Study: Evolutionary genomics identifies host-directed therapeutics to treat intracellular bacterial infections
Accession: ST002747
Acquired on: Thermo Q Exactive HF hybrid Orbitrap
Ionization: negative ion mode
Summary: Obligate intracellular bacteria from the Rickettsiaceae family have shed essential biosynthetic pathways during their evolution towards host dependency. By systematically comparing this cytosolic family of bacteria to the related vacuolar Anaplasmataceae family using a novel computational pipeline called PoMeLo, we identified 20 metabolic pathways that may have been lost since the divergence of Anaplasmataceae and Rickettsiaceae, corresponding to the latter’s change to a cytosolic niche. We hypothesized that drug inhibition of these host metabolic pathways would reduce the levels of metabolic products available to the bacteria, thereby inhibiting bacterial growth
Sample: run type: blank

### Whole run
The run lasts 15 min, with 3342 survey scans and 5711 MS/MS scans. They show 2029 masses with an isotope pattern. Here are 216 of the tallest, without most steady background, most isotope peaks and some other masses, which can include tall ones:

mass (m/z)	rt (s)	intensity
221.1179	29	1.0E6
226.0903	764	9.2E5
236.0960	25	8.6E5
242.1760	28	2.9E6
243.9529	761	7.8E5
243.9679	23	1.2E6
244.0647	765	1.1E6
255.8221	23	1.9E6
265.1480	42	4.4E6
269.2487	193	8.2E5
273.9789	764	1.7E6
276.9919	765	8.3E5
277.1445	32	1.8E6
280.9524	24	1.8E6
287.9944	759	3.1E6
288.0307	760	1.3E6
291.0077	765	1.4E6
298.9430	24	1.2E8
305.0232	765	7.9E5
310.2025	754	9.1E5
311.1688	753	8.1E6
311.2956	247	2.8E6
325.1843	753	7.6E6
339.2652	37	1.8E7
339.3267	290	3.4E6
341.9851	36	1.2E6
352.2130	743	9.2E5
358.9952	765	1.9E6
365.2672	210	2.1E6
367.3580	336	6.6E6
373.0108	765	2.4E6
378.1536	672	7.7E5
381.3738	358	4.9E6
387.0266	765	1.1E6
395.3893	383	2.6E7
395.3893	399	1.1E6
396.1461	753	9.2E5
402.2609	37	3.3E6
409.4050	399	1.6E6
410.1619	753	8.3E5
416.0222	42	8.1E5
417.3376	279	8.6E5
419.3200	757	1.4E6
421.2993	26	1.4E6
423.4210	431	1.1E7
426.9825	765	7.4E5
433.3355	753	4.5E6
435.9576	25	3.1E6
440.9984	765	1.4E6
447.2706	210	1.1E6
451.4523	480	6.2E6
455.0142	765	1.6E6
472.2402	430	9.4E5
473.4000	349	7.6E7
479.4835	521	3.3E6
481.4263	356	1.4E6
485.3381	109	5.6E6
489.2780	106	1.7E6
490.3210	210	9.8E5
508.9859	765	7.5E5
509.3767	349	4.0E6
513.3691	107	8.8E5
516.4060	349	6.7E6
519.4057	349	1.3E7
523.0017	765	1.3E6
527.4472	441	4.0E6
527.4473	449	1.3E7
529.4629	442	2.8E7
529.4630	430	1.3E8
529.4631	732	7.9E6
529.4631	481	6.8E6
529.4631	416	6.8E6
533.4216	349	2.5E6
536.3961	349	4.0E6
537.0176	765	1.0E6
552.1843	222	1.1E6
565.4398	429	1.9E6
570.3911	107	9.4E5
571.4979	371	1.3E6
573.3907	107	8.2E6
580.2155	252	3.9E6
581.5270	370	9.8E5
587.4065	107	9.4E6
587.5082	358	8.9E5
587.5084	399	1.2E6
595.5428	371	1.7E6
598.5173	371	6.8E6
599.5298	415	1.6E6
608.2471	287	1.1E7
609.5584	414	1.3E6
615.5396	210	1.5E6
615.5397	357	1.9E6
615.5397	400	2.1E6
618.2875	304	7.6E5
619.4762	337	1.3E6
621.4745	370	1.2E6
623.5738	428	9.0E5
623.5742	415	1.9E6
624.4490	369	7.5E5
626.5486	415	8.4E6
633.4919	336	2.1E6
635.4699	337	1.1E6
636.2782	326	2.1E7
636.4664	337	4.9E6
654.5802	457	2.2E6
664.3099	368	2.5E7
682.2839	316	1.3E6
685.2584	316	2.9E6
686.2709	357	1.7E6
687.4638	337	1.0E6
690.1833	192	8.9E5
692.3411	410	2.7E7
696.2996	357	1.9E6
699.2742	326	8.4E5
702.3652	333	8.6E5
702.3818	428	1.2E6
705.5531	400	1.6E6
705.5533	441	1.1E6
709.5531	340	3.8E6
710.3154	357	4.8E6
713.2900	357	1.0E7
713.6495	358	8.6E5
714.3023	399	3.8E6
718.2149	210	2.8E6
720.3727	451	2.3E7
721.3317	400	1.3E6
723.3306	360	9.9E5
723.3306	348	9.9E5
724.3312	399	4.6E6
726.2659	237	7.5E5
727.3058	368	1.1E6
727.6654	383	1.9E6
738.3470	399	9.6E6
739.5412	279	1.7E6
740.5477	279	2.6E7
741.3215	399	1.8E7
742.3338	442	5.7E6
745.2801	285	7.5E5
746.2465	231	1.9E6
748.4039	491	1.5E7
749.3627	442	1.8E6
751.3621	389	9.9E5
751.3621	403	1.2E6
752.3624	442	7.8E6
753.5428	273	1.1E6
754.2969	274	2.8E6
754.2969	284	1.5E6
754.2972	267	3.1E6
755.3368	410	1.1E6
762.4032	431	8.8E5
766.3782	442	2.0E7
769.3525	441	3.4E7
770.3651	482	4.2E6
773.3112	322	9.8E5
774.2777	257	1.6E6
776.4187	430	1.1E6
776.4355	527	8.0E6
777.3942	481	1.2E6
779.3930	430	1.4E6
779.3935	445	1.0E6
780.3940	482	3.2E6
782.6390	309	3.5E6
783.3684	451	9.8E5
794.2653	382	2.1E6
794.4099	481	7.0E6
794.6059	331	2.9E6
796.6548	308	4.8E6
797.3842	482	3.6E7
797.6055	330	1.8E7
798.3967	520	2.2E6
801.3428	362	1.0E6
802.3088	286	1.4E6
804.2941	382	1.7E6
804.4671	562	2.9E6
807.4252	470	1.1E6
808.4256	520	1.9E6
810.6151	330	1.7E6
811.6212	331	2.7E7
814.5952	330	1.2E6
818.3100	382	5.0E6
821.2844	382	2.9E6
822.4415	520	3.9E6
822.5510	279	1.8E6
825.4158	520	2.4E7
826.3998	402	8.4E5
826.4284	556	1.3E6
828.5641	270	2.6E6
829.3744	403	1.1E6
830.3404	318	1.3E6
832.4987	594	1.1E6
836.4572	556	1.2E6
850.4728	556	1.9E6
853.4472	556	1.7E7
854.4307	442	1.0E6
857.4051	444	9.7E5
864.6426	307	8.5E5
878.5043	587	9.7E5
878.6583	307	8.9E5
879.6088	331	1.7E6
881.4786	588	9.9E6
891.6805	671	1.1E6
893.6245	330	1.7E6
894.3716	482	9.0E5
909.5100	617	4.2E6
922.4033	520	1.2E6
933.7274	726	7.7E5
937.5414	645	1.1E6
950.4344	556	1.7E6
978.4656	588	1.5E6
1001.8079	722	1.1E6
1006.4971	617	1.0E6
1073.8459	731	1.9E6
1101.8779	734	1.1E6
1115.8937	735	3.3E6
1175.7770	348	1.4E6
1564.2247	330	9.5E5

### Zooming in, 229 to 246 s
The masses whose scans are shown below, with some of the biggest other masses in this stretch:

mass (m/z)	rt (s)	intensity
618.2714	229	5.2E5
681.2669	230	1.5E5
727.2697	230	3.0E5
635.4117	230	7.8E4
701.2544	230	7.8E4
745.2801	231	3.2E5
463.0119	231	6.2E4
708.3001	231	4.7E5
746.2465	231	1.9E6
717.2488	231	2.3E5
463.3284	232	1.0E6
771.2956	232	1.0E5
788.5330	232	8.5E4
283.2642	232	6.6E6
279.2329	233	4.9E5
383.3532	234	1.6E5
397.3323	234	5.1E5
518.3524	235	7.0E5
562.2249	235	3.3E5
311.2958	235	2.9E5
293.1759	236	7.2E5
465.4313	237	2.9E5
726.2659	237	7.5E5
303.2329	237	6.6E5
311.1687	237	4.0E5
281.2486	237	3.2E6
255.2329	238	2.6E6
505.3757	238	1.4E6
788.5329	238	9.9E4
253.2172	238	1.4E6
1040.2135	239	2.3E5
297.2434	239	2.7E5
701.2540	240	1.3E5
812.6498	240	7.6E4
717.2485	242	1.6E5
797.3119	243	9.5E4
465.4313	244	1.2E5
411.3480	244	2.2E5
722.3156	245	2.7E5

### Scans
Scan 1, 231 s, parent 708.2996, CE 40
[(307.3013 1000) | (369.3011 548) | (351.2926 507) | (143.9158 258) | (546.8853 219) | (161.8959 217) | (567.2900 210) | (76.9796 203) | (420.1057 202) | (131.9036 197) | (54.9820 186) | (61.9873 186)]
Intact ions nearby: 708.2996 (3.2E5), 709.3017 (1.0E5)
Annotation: Ranked ion formulas (unconfirmed): C31H51NO15P- 0.70. Under C31H51NO15P-: peaks explained: 420.1057 C16H23NO10P-, 369.3011 C22H41O4-, 307.3013 C21H39O-.

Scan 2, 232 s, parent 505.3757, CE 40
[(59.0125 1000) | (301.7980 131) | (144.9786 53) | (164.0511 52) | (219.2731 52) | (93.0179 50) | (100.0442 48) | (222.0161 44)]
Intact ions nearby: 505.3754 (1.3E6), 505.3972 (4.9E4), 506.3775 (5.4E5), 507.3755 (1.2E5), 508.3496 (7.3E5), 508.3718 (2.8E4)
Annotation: Ranked ion formulas (unconfirmed): C28H49N4O4- 0.10.

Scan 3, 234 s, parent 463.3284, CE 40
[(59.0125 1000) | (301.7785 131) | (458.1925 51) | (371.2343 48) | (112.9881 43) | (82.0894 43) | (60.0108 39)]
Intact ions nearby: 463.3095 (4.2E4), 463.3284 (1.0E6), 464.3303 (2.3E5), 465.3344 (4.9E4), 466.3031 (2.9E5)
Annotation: Tentative composition C24H47O8-. This scan alone may not settle the call.

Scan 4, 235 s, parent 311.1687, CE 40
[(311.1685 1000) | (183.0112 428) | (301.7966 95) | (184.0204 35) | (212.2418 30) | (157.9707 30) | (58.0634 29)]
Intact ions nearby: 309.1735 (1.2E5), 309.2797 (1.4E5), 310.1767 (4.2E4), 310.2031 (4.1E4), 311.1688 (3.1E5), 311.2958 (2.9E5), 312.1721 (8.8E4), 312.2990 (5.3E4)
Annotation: Likely formula C17H28O3S ([M-H]-, ion C17H27O3S-). Class: Benzene and substituted derivatives. This scan alone may not settle the call.
Possible structures for C17H28O3S [M-H]- (probability): 4-undecan-6-ylbenzenesulfonic acid, CCCCCC(CCCCC)c1ccc(S(=O)(=O)O)cc1: 0.06; 4-undecan-3-ylbenzenesulfonic acid, CCCCCCCCC(CC)c1ccc(S(=O)(=O)O)cc1: 0.03; C11-LAS, CCCCCCC(CCCC)c1ccc(S(=O)(=O)O)cc1: 0.03; something else: 0.88
Fragment ions: 311.1685 C17H27O3S- precursor; 183.0112 C8H7O3S- (loss of C9H20)

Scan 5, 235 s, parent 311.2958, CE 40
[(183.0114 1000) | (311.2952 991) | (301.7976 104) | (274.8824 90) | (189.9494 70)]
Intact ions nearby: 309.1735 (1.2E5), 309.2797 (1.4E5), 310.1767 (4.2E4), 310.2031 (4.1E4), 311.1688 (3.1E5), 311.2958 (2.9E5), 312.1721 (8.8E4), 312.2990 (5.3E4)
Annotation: Tentative composition C20H39O2-. The spectrum may be mixed.

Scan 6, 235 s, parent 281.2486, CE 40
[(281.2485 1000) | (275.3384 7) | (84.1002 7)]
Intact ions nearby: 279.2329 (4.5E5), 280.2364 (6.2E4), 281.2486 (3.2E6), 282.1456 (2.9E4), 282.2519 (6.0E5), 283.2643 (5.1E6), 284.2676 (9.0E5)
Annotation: Tentative composition C18H33O2-. This scan alone may not settle the call.

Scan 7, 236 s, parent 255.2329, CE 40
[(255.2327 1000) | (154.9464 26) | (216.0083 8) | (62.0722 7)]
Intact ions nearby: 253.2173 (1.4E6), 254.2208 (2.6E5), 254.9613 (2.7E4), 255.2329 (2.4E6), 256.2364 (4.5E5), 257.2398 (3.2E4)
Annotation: Tentative composition C16H31O2-.

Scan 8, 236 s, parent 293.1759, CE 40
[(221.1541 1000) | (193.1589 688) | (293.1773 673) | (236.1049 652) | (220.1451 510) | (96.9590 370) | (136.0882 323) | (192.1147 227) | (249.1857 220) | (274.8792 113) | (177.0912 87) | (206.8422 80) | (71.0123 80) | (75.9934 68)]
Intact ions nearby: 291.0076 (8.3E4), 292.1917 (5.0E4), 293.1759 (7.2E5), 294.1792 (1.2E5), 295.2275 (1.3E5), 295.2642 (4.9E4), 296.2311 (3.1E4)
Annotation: Losses from the precursor: CO2 to 249.1857.

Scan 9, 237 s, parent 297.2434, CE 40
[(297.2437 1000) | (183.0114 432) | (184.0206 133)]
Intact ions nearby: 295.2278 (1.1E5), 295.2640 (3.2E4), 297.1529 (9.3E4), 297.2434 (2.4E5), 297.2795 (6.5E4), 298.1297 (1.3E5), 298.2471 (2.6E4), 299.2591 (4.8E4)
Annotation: Likely formula C18H34O3 ([M-H]-, ion C18H33O3-).

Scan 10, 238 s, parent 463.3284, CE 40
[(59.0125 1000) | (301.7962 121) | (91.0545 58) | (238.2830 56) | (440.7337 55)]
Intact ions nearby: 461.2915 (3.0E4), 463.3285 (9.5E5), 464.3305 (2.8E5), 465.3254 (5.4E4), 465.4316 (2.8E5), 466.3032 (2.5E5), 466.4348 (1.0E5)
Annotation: Tentative composition C24H47O8-. This scan alone may not settle the call.

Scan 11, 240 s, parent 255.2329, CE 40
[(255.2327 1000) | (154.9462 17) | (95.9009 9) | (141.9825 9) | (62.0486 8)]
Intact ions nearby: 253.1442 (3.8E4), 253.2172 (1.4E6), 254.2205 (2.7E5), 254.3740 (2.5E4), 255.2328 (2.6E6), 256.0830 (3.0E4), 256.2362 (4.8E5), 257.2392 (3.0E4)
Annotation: Tentative composition C16H31O2-.

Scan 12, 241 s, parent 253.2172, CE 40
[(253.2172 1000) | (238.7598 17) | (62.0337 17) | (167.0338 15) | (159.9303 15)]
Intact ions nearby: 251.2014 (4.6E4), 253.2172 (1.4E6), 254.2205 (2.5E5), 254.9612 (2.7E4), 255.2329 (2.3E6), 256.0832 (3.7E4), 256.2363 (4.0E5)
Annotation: Tentative composition C16H29O2-.

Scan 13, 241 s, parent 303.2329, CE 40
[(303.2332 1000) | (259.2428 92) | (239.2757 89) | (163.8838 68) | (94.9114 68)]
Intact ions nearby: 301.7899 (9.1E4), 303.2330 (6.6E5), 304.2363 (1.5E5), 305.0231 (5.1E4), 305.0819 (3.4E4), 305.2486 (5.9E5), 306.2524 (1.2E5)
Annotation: Likely formula C20H32O2 ([M-H]-, ion C20H31O2-).

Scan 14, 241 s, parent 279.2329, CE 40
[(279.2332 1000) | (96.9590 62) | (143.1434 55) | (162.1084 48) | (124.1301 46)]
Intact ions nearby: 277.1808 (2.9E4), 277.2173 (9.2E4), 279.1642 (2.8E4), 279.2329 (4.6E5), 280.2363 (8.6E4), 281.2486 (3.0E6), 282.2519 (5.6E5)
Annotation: Composition C18H31O2-; not identified further.

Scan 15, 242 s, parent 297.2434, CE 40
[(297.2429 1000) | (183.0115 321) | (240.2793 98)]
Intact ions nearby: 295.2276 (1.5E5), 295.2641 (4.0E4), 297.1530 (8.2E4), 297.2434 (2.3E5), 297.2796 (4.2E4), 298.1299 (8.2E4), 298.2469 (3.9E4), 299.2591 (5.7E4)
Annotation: Composition C18H33O3-; not identified further. This scan alone may not settle the call.

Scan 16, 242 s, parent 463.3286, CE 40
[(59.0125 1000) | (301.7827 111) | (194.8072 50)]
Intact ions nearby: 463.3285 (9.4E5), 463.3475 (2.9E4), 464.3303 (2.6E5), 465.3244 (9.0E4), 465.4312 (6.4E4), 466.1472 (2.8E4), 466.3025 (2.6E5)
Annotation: Tentative composition C24H47O8-. This scan alone may not settle the call.

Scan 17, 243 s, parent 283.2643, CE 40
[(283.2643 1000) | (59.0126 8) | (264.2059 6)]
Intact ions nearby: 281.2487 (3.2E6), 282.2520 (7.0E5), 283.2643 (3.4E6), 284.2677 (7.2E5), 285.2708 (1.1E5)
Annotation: Tentative composition C18H35O2-. This scan alone may not settle the call.

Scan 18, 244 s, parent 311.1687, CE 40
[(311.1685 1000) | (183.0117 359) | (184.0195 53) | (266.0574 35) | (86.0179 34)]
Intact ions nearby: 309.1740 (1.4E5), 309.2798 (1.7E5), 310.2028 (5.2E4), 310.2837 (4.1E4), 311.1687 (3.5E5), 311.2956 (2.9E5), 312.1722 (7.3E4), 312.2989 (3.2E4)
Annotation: Likely formula C17H28O3S ([M-H]-, ion C17H27O3S-). Class: Benzene and substituted derivatives.
Possible structures for C17H28O3S [M-H]- (probability): 4-undecan-3-ylbenzenesulfonic acid, CCCCCCCCC(CC)c1ccc(S(=O)(=O)O)cc1: 0.26; C11-LAS, CCCCCCC(CCCC)c1ccc(S(=O)(=O)O)cc1: 0.17; 4-undecylbenzenesulfonic acid, CCCCCCCCCCCc1ccc(S(=O)(=O)O)cc1: 0.09; 4-undecan-2-ylbenzenesulfonic acid, CCCCCCCCCC(C)c1ccc(S(=O)(=O)O)cc1: 0.05; something else: 0.43
Fragment ions: 311.1685 C17H27O3S- precursor; 184.0195 C8H8O3S-•; 183.0117 C8H7O3S- (loss of C9H20)

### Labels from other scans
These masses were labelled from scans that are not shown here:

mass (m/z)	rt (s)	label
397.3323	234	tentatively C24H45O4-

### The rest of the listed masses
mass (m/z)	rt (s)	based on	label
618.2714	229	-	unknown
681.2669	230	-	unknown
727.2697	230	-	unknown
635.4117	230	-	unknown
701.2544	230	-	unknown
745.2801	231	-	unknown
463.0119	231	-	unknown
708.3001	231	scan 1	unknown
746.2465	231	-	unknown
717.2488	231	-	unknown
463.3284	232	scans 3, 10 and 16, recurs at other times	tentatively C24H47O8- (perhaps background, or a peak's tail)
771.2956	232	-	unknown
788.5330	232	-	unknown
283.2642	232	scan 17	tentatively C18H35O2-
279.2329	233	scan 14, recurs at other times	probably C18H31O2- (perhaps background, or a peak's tail)
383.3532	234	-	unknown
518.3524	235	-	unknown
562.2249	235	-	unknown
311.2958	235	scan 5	tentatively C20H39O2- (the spectrum may be mixed)
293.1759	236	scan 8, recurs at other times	unknown (perhaps background, or a peak's tail)
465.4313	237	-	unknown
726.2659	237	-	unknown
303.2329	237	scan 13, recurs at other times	probably C20H32O2 [M-H]- (perhaps background, or a peak's tail)
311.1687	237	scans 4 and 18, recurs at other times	probably C17H28O3S [M-H]- (perhaps background, or a peak's tail)
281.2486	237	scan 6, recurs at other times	tentatively C18H33O2- (perhaps background, or a peak's tail)
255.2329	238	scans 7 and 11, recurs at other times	tentatively C16H31O2- (perhaps background, or a peak's tail)
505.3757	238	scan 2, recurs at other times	unknown (perhaps background, or a peak's tail)
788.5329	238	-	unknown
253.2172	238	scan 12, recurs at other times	tentatively C16H29O2- (perhaps background, or a peak's tail)
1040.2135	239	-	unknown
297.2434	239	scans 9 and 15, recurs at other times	probably C18H34O3 [M-H]- (perhaps background, or a peak's tail)
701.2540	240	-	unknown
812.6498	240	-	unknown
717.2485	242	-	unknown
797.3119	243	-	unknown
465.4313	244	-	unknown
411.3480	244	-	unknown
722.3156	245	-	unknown